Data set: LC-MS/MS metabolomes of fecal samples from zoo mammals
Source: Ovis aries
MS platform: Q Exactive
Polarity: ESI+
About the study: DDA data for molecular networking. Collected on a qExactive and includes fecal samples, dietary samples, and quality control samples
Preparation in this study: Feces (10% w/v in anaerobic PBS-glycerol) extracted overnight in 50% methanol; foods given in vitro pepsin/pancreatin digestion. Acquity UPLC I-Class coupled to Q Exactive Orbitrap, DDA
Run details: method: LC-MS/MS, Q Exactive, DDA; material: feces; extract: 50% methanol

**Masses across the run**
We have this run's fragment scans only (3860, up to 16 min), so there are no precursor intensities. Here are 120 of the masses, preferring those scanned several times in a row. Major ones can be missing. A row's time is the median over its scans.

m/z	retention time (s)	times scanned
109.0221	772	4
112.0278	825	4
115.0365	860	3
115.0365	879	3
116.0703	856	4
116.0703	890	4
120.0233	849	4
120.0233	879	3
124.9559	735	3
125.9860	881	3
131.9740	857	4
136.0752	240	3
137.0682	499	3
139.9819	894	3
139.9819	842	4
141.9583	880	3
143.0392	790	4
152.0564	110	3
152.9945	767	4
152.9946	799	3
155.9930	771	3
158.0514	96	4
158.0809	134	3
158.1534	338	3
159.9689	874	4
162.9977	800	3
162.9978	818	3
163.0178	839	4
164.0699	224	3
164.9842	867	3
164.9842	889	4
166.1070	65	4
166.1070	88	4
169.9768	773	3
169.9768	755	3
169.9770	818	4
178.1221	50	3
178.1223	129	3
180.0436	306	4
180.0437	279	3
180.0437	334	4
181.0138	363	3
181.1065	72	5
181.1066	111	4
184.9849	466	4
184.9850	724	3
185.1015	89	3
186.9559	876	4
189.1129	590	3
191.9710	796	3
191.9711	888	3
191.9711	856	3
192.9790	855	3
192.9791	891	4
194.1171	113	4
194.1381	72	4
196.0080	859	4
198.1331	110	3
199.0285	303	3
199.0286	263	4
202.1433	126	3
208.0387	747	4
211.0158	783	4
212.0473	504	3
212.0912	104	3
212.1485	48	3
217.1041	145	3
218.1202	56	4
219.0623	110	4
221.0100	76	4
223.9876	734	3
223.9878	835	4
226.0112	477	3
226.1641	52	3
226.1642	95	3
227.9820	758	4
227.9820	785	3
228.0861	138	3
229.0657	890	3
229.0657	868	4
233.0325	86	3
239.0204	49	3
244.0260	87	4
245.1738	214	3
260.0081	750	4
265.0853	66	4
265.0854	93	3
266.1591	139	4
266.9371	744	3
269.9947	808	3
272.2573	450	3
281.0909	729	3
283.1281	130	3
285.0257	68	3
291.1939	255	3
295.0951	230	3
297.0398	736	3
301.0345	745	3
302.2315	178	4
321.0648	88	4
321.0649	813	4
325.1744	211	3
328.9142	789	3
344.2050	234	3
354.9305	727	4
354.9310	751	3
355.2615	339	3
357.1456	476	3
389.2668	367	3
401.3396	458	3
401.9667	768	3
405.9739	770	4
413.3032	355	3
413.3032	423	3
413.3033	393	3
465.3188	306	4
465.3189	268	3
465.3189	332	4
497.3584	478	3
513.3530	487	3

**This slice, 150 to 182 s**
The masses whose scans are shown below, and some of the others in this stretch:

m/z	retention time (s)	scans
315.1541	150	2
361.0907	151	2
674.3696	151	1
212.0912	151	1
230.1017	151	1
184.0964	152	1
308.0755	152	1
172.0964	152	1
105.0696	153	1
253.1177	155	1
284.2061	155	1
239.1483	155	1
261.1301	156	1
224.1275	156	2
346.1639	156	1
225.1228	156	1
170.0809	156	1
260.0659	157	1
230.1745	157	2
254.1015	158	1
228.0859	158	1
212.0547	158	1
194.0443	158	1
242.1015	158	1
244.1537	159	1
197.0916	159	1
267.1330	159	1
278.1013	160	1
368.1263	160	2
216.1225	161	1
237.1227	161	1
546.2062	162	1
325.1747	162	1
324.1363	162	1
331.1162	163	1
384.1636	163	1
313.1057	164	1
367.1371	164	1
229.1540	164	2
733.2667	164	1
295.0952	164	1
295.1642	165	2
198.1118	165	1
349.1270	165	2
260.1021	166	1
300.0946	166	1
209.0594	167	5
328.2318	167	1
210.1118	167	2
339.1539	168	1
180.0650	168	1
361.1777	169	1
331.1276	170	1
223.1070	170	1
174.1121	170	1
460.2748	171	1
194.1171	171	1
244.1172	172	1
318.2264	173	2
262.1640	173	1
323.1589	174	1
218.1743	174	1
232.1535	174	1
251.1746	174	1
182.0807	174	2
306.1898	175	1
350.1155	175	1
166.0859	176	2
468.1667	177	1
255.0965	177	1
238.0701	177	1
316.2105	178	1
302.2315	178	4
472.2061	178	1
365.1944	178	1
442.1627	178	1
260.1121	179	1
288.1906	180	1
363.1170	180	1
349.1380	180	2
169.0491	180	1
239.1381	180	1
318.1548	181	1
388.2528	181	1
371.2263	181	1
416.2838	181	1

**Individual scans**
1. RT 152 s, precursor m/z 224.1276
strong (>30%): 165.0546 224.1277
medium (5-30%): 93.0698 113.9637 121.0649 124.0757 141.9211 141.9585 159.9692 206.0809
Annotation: Best ion formula, uncertain: C12H18NO3+. This scan alone may not settle the call.

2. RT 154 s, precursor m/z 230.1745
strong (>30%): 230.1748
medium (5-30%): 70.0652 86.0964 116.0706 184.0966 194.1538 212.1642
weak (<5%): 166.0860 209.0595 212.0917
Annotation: Best ion formula, uncertain: C12H24NO3+.
Peak formulas, by exact mass:
- 230.1748 C12H24NO3+ (precursor)
- 212.1642 C12H22NO2+ (loss of H2O)
- 194.1538 C12H20NO+ (loss of 2 H2O)
- 116.0706 C5H10NO2+
- 86.0964 C5H12N+
- 70.0652 C4H8N+
Structure candidates for C12H23NO3 [M+H]+, most likely first:
- CC1NC(CCCCCC(=O)O)CCC1O, p=0.11
- not listed, p=0.89

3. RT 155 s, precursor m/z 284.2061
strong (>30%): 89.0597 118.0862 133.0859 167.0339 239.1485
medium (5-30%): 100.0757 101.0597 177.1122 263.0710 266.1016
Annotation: The ion is C12H30NO6+. Class: Organooxygen compounds. This scan alone may not settle the call.
Peak formulas, by exact mass:
- 239.1485 C10H23O6+ (loss of C2H7N)
- 133.0859 C6H13O3+
- 101.0597 C5H9O2+
- 89.0597 C4H9O2+

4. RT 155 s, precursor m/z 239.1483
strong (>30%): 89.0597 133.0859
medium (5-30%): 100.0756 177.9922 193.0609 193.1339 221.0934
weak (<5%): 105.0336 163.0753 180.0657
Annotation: Likely pentaethylene glycol, OCCOCCOCCOCCOCCO or a close isomer (C10H22O6, [M+H]+). Class: Organooxygen compounds.
Peak formulas, by exact mass:
- 133.0859 C6H13O3+
- 105.0336 C7H5O+
- 89.0597 C4H9O2+
Structure candidates for C10H22O6 [M+H]+, most likely first:
- pentaethylene glycol, OCCOCCOCCOCCOCCO, p=0.43
- not listed, p=0.57

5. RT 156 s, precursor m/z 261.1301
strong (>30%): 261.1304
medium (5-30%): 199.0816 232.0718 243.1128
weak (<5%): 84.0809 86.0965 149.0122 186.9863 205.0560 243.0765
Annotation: Appears at about the same time as scan 4, and the two masses fit one molecule, C10H22O6, as [M+H]+ there and [M+Na]+ here. From this scan alone: No confident match or formula.

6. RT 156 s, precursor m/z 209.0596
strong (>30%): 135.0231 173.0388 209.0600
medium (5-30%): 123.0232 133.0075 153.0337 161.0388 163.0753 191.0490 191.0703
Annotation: Best ion formula, uncertain: C14H9O2+. This scan alone may not settle the call.

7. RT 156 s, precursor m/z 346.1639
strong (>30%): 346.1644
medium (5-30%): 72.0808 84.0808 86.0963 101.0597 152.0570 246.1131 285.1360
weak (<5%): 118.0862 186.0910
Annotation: Ranked ion formulas (unconfirmed): C19H24NO5+, score 0.71. Assuming C19H24NO5+: peaks explained: 246.1131 C14H16NO3+, 186.0910 C12H12NO+, 118.0862 C5H12NO2+, 101.0597 C5H9O2+, 86.0963 C5H12N+, 84.0808 C5H10N+, 72.0808 C4H10N+.

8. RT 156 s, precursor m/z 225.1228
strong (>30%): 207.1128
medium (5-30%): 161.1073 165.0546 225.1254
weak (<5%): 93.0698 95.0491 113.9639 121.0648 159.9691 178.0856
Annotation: The ion is C11H17N2O3+.
Peak formulas, by exact mass:
- 225.1254 C11H17N2O3+ (precursor)
- 207.1128 C11H15N2O2+ (loss of H2O)
- 165.0546 C9H9O3+ (loss of C2H8N2)
- 161.1073 C10H13N2+ (loss of CH2O2 + H2O)
- 121.0648 C8H9O+
- 95.0491 C6H7O+
- 93.0698 C7H9+

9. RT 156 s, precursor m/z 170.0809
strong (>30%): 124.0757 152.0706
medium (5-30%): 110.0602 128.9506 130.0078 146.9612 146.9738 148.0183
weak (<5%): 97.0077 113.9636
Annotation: C8H12NO3+; most likely C8H11NO3 as [M+H]+. No structure assigned.
Peak formulas, by exact mass:
- 152.0706 C8H10NO2+ (loss of H2O)
- 124.0757 C7H10NO+ (loss of CH2O2)
- 110.0602 C6H8NO+ (loss of C2H4O2)

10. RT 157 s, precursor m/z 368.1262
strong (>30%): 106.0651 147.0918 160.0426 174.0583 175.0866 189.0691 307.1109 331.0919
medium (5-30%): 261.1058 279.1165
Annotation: Tentatively CC1(C)SC(C(NC(=O)C(N)c2ccccc2)C(=O)O)NC1C(=O)O or a related isomer (C16H21N3O5S, [M+H]+).
Peak formulas, by exact mass:
- 307.1109 C15H19N2O3S+ (loss of CH3NO2)
- 279.1165 C14H19N2O2S+ (loss of C2H3NO3)
- 261.1058 C14H17N2OS+
- 175.0866 C10H11N2O+
- 174.0583 C7H12NO2S+
- 160.0426 C6H10NO2S+
- 147.0918 C9H11N2+
- 106.0651 C7H8N+

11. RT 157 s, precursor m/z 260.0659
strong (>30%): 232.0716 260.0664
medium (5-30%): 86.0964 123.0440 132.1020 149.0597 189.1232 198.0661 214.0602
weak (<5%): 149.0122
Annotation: Best ion formula, uncertain: C12H10N3O4+.
Peak formulas, by exact mass:
- 260.0664 C12H10N3O4+ (precursor)
- 232.0716 C11H10N3O3+ (loss of CO)
- 214.0602 C11H8N3O2+ (loss of CH2O2)
- 198.0661 C11H8N3O+ (loss of CH2O3)
- 149.0597 C9H9O2+
- 123.0440 C7H7O2+

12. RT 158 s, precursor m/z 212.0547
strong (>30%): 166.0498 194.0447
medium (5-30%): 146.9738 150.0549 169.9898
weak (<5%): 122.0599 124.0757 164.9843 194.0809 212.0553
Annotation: C9H10NO5+; most likely C9H9NO5 as [M+H]+. No structure assigned.
Peak formulas, by exact mass:
- 212.0553 C9H10NO5+ (precursor)
- 194.0447 C9H8NO4+ (loss of H2O)
- 166.0498 C8H8NO3+ (loss of CH2O2)
- 150.0549 C8H8NO2+ (loss of CH2O3)
- 124.0757 C7H10NO+ (loss of C2O4)
Structure candidates for C9H9NO5 [M+H]+, most likely first:
- DIMBOA, COc1ccc2c(c1)OC(O)C(=O)N2O, p=0.22
- Betalamic acid, O=CC=C1C=C(C(=O)O)NC(C(=O)O)C1, p=0.03
- not listed, p=0.75

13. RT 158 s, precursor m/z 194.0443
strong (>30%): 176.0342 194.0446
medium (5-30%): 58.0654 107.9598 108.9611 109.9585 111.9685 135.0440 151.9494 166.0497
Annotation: The ion is C9H8NO4+. Another ion of the same compound would help confirm this.
Peak formulas, by exact mass:
- 194.0446 C9H8NO4+ (precursor)
- 176.0342 C9H6NO3+ (loss of H2O)
- 166.0497 C8H8NO3+ (loss of CO)
- 135.0440 C8H7O2+ (loss of CHNO2)

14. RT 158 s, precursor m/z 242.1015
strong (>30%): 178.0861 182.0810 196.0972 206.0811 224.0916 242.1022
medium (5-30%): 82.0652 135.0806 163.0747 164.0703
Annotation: C11H16NO5+; most likely C11H15NO5 as [M+H]+. No structure assigned.
Peak formulas, by exact mass:
- 242.1022 C11H16NO5+ (precursor)
- 224.0916 C11H14NO4+ (loss of H2O)
- 206.0811 C11H12NO3+ (loss of 2 H2O)
- 196.0972 C10H14NO3+ (loss of CH2O2)
- 182.0810 C9H12NO3+ (loss of C2H4O2)
- 178.0861 C10H12NO2+ (loss of CH2O2 + H2O)
- 164.0703 C9H10NO2+ (loss of C2H6O3)
- 163.0747 C10H11O2+ (loss of CH5NO3)
- 135.0806 C9H11O+
- 82.0652 C5H8N+

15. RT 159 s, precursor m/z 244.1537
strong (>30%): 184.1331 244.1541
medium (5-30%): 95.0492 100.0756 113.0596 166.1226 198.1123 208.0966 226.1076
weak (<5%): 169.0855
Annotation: Best ion formula, uncertain: C12H22NO4+.
Peak formulas, by exact mass:
- 244.1541 C12H22NO4+ (precursor)
- 198.1123 C10H16NO3+ (loss of C2H6O)
- 184.1331 C10H18NO2+ (loss of C2H4O2)
- 169.0855 C9H13O3+ (loss of C3H9NO)
- 166.1226 C10H16NO+ (loss of C2H6O3)
- 113.0596 C6H9O2+
- 100.0756 C5H10NO+
- 95.0492 C6H7O+

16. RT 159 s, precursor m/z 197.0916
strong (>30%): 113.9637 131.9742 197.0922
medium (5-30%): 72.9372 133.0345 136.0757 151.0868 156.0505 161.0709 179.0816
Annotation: Best ion formula, uncertain: C9H13N2O3+. Possibly formed in the source. Some main peaks are unassigned, so the spectrum may be mixed.

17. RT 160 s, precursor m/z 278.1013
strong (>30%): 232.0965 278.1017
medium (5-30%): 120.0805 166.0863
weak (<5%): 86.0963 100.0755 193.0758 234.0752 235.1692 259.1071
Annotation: The ion is C14H16NO5+.
Peak formulas, by exact mass:
- 278.1017 C14H16NO5+ (precursor)
- 234.0752 C12H12NO4+ (loss of C2H4O)
- 232.0965 C13H14NO3+ (loss of CH2O2)
- 166.0863 C9H12NO2+
- 120.0805 C8H10N+
- 100.0755 C5H10NO+

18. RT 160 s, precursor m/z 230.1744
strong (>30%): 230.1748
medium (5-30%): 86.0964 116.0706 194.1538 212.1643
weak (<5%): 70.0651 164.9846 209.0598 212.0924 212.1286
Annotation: Best ion formula, uncertain: C12H24NO3+.
Peak formulas, by exact mass:
- 230.1748 C12H24NO3+ (precursor)
- 212.1643 C12H22NO2+ (loss of H2O)
- 194.1538 C12H20NO+ (loss of 2 H2O)
- 116.0706 C5H10NO2+
- 86.0964 C5H12N+
- 70.0651 C4H8N+
Structure candidates for C12H23NO3 [M+H]+, most likely first:
- CC1NC(CCCCCC(=O)O)CCC1O, p=0.11
- not listed, p=0.89

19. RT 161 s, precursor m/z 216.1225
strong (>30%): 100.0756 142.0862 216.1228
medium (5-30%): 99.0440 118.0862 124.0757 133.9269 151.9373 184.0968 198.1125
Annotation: C10H18NO4+; most likely C10H17NO4 as [M+H]+. No structure assigned.
Peak formulas, by exact mass:
- 216.1228 C10H18NO4+ (precursor)
- 198.1125 C10H16NO3+ (loss of H2O)
- 184.0968 C9H14NO3+ (loss of CH4O)
- 142.0862 C7H12NO2+ (loss of C3H6O2)
- 124.0757 C7H10NO+ (loss of C3H8O3)
- 118.0862 C5H12NO2+ (loss of C5H6O2)
- 100.0756 C5H10NO+
- 99.0440 C5H7O2+

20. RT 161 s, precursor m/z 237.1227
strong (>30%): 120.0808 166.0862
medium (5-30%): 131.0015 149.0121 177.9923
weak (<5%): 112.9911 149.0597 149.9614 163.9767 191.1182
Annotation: C12H17N2O3+; most likely C12H16N2O3 as [M+H]+. No structure assigned. Class: Carboxylic acids and derivatives.
Peak formulas, by exact mass:
- 166.0862 C9H12NO2+ (loss of C3H5NO)
- 120.0808 C8H10N+
Structure candidates for C12H16N2O3 [M+H]+, most likely first:
- Ala-phe, CC(N)C(=O)NC(Cc1ccccc1)C(=O)O, p=0.30
- not listed, p=0.70

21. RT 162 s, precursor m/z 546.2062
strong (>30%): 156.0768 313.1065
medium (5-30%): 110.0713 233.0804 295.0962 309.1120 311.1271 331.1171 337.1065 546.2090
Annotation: Low-mass fragments fit 156.0768 C6H10N3O2+, 110.0713 C5H8N3+. Possible markers: 110.0713 (histidine immonium). Ranked ion formulas (unconfirmed): C26H32N3O10+, score 0.46; C27H36N3O5S2+, score 0.16.

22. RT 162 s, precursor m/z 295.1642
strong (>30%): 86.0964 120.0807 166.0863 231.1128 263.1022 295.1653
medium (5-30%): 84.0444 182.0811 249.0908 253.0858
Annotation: Tentatively H-Leu-Tyr-OH, CC(C)CC(N)C(=O)NC(Cc1ccc(O)cc1)C(=O)O or a related isomer (C15H22N2O4, [M+H]+).
Peak formulas, by exact mass:
- 295.1653 C15H23N2O4+ (precursor)
- 231.1128 C13H15N2O2+
- 182.0811 C9H12NO3+
- 166.0863 C9H12NO2+
- 120.0807 C8H10N+
- 86.0964 C5H12N+
- 84.0444 C4H6NO+

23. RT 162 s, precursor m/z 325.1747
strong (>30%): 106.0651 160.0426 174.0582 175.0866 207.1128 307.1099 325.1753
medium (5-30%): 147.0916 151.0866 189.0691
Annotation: Low-mass fragments fit 151.0866 C8H11N2O+, 147.0916 C9H11N2+, 106.0651 C7H8N+.

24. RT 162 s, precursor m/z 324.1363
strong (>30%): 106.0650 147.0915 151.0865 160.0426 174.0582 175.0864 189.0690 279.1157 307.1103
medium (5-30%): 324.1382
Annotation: [M+H]+ of C15H21N3O3S, probably CC1(C)SC(CNC(=O)C(N)c2ccccc2)NC1C(=O)O.
Peak formulas, by exact mass:
- 324.1382 C15H22N3O3S+ (precursor)
- 307.1103 C15H19N2O3S+ (loss of NH3)
- 279.1157 C14H19N2O2S+ (loss of CH3NO)
- 189.0690 C7H13N2O2S+ (piece *NCC1NC(C(=O)O)C(C)(C)S1)
- 175.0864 C10H11N2O+
- 174.0582 C7H12NO2S+ (piece *CC1NC(C(=O)O)C(C)(C)S1)
- 160.0426 C6H10NO2S+ (piece *C1NC(C(=O)O)C(C)(C)S1)
- 151.0865 C8H11N2O+ (piece *NC(=O)C(N)c1ccccc1)
- 147.0915 C9H11N2+
- 106.0650 C7H8N+ (piece *C(N)c1ccccc1)
Structure candidates for C15H21N3O3S [M+H]+, most likely first:
- CC1(C)SC(CNC(=O)C(N)c2ccccc2)NC1C(=O)O, p=0.71
- not listed, p=0.29

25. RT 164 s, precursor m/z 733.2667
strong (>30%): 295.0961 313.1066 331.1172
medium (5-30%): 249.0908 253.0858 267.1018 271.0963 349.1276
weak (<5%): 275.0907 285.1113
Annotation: Best ion formula, uncertain: C36H45O16+.
Peak formulas, by exact mass:
- 349.1276 C18H21O7+
- 331.1172 C18H19O6+
- 313.1066 C18H17O5+
- 295.0961 C18H15O4+
- 275.0907 C15H15O5+
- 271.0963 C16H15O4+
- 267.1018 C17H15O3+
- 253.0858 C16H13O3+
- 249.0908 C17H13O2+
Structure candidates for C18H22O8 [2M+H]+, most likely first:
- 2-[[4-(2,4-dicarboxybutyl)phenyl]methyl]pentanedioic acid, O=C(O)CCC(Cc1ccc(CC(CCC(=O)O)C(=O)O)cc1)C(=O)O, p=0.07
- COc1cc(O)c2c(c1)C1=CC(O)(CC(O)CO)C(O)CC1(C)OC2=O (in silico), p=0.06
- 3-[2,3,4-tris(2-carboxyethyl)phenyl]propanoic acid, O=C(O)CCc1ccc(CCC(=O)O)c(CCC(=O)O)c1CCC(=O)O, p=0.03
- not listed, p=0.84

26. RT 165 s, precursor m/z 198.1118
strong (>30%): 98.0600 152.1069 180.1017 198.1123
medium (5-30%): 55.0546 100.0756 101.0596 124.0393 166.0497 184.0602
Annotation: Comes out with scan 19, and together they fit one molecule, C10H17NO4, as [M+H]+ there and [M+H-H2O]+ here. That would make the ion C10H16NO3+.
Peak formulas, by exact mass:
- 198.1123 C10H16NO3+ (precursor)
- 180.1017 C10H14NO2+ (loss of H2O)
- 152.1069 C9H14NO+ (loss of CH2O2)
- 124.0393 C6H6NO2+ (loss of C4H10O)
- 101.0596 C5H9O2+ (loss of C5H7NO)
- 100.0756 C5H10NO+ (loss of C5H6O2)
- 98.0600 C5H8NO+
- 55.0546 C4H7+
Structure candidates for C10H15NO3 [M+H]+, most likely first:
- 5-(pent-4-ynoylamino)pentanoic acid, C#CCCC(=O)NCCCCC(=O)O, p=0.24
- not listed, p=0.76

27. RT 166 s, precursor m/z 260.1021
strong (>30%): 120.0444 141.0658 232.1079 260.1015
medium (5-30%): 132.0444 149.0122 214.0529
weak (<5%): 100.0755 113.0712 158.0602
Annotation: Best ion formula, uncertain: C13H14N3O3+.
Peak formulas, by exact mass:
- 260.1015 C13H14N3O3+ (precursor)
- 232.1079 C12H14N3O2+ (loss of CO)
- 158.0602 C10H8NO+
- 141.0658 C6H9N2O2+
- 132.0444 C8H6NO+
- 120.0444 C7H6NO+
- 113.0712 C5H9N2O+
- 100.0755 C5H10NO+

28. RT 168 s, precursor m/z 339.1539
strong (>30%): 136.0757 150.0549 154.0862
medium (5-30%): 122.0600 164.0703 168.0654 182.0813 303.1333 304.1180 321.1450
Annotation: The ion is C16H23N2O6+.
Peak formulas, by exact mass:
- 321.1450 C16H21N2O5+ (loss of H2O)
- 304.1180 C16H18NO5+ (loss of H2O + NH3)
- 303.1333 C16H19N2O4+ (loss of 2 H2O)
- 182.0813 C9H12NO3+
- 168.0654 C8H10NO3+
- 164.0703 C9H10NO2+
- 154.0862 C8H12NO2+
- 150.0549 C8H8NO2+
- 136.0757 C8H10NO+
- 122.0600 C7H8NO+

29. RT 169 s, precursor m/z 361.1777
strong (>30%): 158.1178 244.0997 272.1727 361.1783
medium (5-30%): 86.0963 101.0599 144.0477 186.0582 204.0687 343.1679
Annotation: C16H29N2O5S+; most likely C16H28N2O5S as [M+H]+. No structure assigned.
Peak formulas, by exact mass:
- 361.1783 C16H29N2O5S+ (precursor)
- 343.1679 C16H27N2O4S+ (loss of H2O)
- 244.0997 C11H18NO3S+
- 204.0687 C8H14NO3S+
- 186.0582 C8H12NO2S+
- 158.1178 C8H16NO2+
- 144.0477 C6H10NOS+
- 101.0599 C5H9O2+
- 86.0963 C5H12N+

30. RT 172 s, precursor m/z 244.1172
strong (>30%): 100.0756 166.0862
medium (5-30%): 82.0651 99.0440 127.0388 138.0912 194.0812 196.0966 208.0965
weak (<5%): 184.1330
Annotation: The ion is C11H18NO5+.
Peak formulas, by exact mass:
- 208.0965 C11H14NO3+ (loss of 2 H2O)
- 196.0966 C10H14NO3+ (loss of CH4O2)
- 194.0812 C10H12NO3+
- 166.0862 C9H12NO2+ (loss of C2H6O3)
- 138.0912 C8H12NO+
- 127.0388 C6H7O3+
- 100.0756 C5H10NO+
- 99.0440 C5H7O2+
- 82.0651 C5H8N+

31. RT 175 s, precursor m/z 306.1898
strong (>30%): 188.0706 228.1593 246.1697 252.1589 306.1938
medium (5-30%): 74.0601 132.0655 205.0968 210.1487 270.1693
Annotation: Neutral losses: 2 H2O to 270.1693, 3 H2O to 252.1589, C2H4O2 to 246.1697. Low-mass fragments fit 132.0655 C5H10NO3+, 74.0601 C3H8NO+.

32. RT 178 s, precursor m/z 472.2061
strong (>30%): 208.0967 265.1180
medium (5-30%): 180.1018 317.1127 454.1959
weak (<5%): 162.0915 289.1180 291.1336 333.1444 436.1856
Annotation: The ion is C24H30N3O7+.
Peak formulas, by exact mass:
- 454.1959 C24H28N3O6+ (loss of H2O)
- 317.1127 C16H17N2O5+
- 289.1180 C15H17N2O4+
- 265.1180 C13H17N2O4+
- 208.0967 C11H14NO3+
- 180.1018 C10H14NO2+

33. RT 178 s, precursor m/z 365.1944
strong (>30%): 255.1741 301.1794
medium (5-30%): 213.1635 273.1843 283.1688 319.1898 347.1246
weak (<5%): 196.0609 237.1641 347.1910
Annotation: C20H29O6+; most likely C20H28O6 as [M+H]+. No structure assigned.
Peak formulas, by exact mass:
- 319.1898 C19H27O4+ (loss of CH2O2)
- 301.1794 C19H25O3+ (loss of CH2O2 + H2O)
- 283.1688 C19H23O2+
- 273.1843 C18H25O2+ (loss of C2H4O4)
- 255.1741 C18H23O+
- 237.1641 C18H21+
- 213.1635 C16H21+
Structure candidates for C20H28O6 [M+H]+, most likely first:
- C=C1CC2(C=O)CC1(O)CCC2C1(C)CCCC(C)(C(=O)O)C1C(=O)O, p=0.05
- C=C1CC23CC1(O)CC(O)C2C1(C)CCCC(C)(C(=O)O)C1C3C(=O)O, p=0.05
- Gibberellin A100, C=C1C(O)C23CC1(O)CCC2C1(C)CCCC(C)(C(=O)O)C1C3C(=O)O, p=0.04
- Gibberellin A123, C=C1CC23CC1(O)C(O)CC2C1(C)CCCC(C)(C(=O)O)C1C3C(=O)O, p=0.03
- not listed, p=0.83

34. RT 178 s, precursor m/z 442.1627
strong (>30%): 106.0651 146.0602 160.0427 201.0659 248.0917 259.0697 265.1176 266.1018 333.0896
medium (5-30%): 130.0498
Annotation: C19H28N3O7S+; most likely C19H27N3O7S as [M+H]+. No structure assigned. Class: Carboxylic acids and derivatives.
Peak formulas, by exact mass:
- 333.0896 C16H17N2O4S+
- 266.1018 C13H16NO5+
- 265.1176 C13H17N2O4+
- 248.0917 C13H14NO4+
- 201.0659 C11H9N2O2+
- 160.0427 C6H10NO2S+
- 146.0602 C9H8NO+
- 130.0498 C5H8NO3+
- 106.0651 C7H8N+
Structure candidates for C19H27N3O7S [M+H]+, most likely first:
- CC1(C)SC(C(NC(=O)C(N)c2ccccc2)C(=O)OCC(O)CO)NC1C(=O)O (in silico), p=0.17
- CC1(C)SC(C(NC(=O)C(N)c2ccccc2)C(=O)O)NC1C(=O)OCC(O)CO (in silico), p=0.03
- not listed, p=0.80

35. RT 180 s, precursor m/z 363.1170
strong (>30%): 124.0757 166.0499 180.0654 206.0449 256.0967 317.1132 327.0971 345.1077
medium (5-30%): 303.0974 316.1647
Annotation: C17H19N2O7+; most likely C17H18N2O7 as [M+H]+. No structure assigned.
Peak formulas, by exact mass:
- 345.1077 C17H17N2O6+ (loss of H2O)
- 327.0971 C17H15N2O5+ (loss of 2 H2O)
- 317.1132 C16H17N2O5+ (loss of CH2O2)
- 303.0974 C15H15N2O5+ (loss of C2H4O2)
- 256.0967 C15H14NO3+
- 206.0449 C10H8NO4+
- 180.0654 C9H10NO3+
- 166.0499 C8H8NO3+
- 124.0757 C7H10NO+

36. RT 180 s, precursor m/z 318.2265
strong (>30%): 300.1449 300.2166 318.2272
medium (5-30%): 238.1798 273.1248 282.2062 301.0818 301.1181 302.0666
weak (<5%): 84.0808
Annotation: Best ion formula, uncertain: C16H32NO5+.
Peak formulas, by exact mass:
- 318.2272 C16H32NO5+ (precursor)
- 300.2166 C16H30NO4+ (loss of H2O)
- 282.2062 C16H28NO3+ (loss of 2 H2O)
- 238.1798 C14H24NO2+
- 84.0808 C5H10N+

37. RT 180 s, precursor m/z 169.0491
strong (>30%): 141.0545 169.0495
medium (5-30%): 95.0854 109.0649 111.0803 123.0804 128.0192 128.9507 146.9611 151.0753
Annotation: C8H9O4+; most likely C8H8O4 as [M+H]+. No structure assigned.
Peak formulas, by exact mass:
- 169.0495 C8H9O4+ (precursor)
- 141.0545 C7H9O3+ (loss of CO)
Structure candidates for C8H8O4 [M+H]+, most likely first:
- Citreopyrone C, COc1cc(=O)oc(C=O)c1C, p=0.05
- 3-hydroxy-4-methoxy-6-oxocyclohexa-2,4-diene-1-carbaldehyde, COC1=CC(=O)C(C=O)C=C1O, p=0.04
- 2,6-Dimethoxyquinone, COC1=CC(=O)C=C(OC)C1=O, p=0.03
- not listed, p=0.88

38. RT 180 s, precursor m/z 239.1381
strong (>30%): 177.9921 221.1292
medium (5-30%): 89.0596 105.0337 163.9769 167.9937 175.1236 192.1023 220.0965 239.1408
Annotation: The ion is C12H19N2O3+.
Peak formulas, by exact mass:
- 239.1408 C12H19N2O3+ (precursor)
- 221.1292 C12H17N2O2+ (loss of H2O)
- 192.1023 C11H14NO2+ (loss of CH5NO)
- 175.1236 C11H15N2+ (loss of CH2O2 + H2O)
- 105.0337 C7H5O+

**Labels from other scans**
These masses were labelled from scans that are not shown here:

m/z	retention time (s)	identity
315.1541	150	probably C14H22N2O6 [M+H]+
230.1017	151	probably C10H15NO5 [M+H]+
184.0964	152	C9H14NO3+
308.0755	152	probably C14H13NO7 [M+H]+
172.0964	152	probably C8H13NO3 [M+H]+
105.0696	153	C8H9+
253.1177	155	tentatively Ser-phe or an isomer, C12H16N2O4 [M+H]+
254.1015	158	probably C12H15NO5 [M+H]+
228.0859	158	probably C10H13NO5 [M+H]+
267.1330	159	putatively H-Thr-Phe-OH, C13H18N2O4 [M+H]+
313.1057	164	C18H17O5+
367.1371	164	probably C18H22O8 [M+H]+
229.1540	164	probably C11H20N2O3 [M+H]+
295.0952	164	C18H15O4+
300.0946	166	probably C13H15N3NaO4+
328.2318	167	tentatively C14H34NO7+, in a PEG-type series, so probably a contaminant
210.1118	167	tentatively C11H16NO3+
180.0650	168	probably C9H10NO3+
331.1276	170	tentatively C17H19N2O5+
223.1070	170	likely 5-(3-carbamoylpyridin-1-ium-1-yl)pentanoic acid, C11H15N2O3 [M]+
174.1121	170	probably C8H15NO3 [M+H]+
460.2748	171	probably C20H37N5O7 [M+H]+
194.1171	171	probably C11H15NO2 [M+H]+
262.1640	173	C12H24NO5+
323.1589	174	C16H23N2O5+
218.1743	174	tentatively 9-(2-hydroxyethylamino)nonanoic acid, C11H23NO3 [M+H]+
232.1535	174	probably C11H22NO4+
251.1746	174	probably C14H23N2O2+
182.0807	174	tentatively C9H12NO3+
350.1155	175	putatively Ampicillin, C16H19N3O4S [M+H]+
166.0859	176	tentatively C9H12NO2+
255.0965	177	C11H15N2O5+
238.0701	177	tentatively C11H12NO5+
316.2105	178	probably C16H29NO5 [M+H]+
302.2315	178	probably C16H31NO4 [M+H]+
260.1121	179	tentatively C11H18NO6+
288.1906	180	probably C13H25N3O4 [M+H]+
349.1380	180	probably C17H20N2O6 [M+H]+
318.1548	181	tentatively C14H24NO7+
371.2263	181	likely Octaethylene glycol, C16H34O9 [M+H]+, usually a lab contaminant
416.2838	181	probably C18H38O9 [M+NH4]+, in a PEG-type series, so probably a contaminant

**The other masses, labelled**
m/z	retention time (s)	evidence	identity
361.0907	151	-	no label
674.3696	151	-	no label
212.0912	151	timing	probably [M+H-H2O]+ of the molecule that gives 230.1017 (C10H15NO5)
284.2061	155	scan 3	probably C12H30NO6+, in a PEG-type series, so probably a contaminant
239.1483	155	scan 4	likely pentaethylene glycol or an isomer, C10H22O6 [M+H]+, usually a lab contaminant
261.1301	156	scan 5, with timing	probably [M+Na]+ of the molecule that gives 239.1483 (likely pentaethylene glycol or an isomer), usually a lab contaminant
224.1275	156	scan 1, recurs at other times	tentatively C12H18NO3+ (perhaps background, or a peak's tail)
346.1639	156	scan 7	no label
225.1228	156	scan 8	C11H17N2O3+
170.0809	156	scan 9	probably C8H11NO3 [M+H]+
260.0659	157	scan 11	tentatively C12H10N3O4+
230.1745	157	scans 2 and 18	tentatively C12H24NO3+
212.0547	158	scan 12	probably C9H9NO5 [M+H]+
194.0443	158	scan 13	probably C9H8NO4+
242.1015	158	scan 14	probably C11H15NO5 [M+H]+
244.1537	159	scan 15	tentatively C12H22NO4+
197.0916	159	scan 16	tentatively C9H13N2O3+ (the spectrum may be mixed)
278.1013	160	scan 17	C14H16NO5+
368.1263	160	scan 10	tentatively CC1(C)SC(C(NC(=O)C(N)c2ccccc2)C(=O)O)NC1C(=O)O or an isomer, C16H21N3O5S [M+H]+
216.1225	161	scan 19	probably C10H17NO4 [M+H]+
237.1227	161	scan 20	probably C12H16N2O3 [M+H]+
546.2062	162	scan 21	no label
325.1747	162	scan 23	no label
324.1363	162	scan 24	likely CC1(C)SC(CNC(=O)C(N)c2ccccc2)NC1C(=O)O, C15H21N3O3S [M+H]+
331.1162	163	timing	probably [M+H-2H2O]+ of the molecule that gives 367.1371 (C18H22O8)
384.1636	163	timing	probably [M+NH4]+ of the molecule that gives 367.1371 (C18H22O8)
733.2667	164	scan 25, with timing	probably [2M+H]+ of the molecule that gives 367.1371 (C18H22O8)
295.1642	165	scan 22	tentatively H-Leu-Tyr-OH or an isomer, C15H22N2O4 [M+H]+
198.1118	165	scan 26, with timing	probably [M+H-H2O]+ of the molecule that gives 216.1225 (C10H17NO4)
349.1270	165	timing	probably [M+H-H2O]+ of the molecule that gives 367.1371 (C18H22O8)
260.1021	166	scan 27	tentatively C13H14N3O3+
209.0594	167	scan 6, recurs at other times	tentatively C14H9O2+ (perhaps background, or a peak's tail)
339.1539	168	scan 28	C16H23N2O6+
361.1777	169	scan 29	probably C16H28N2O5S [M+H]+
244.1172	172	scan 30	C11H18NO5+
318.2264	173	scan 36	tentatively C16H32NO5+
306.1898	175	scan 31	no label
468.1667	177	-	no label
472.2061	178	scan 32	C24H30N3O7+
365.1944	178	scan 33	probably C20H28O6 [M+H]+
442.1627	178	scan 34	probably C19H27N3O7S [M+H]+
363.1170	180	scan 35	probably C17H18N2O7 [M+H]+
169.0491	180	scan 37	probably C8H8O4 [M+H]+
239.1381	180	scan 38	C12H19N2O3+
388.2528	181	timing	probably [M+NH4]+ of the molecule that gives 371.2263 (likely Octaethylene glycol), usually a lab contaminant

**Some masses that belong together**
- At 151 s, 2 masses probably come from one molecule, C10H15NO5: 230.1017 [M+H]+ and 212.0912 [M+H-H2O]+.
- At 155 s, 2 masses probably come from one molecule, likely pentaethylene glycol or an isomer (C10H22O6), usually a lab contaminant: 239.1483 [M+H]+ and 261.1301 [M+Na]+.
- At 161 s, 2 masses probably come from one molecule, C10H17NO4: 216.1225 [M+H]+ and 198.1118 [M+H-H2O]+.
- At 164 s, 5 masses probably come from one molecule, C18H22O8: 367.1371 [M+H]+, 384.1636 [M+NH4]+, 349.1270 [M+H-H2O]+, 331.1162 [M+H-2H2O]+ and 733.2667 [2M+H]+.
- At 181 s, 2 masses probably come from one molecule, likely Octaethylene glycol (C16H34O9), usually a lab contaminant: 371.2263 [M+H]+ and 388.2528 [M+NH4]+.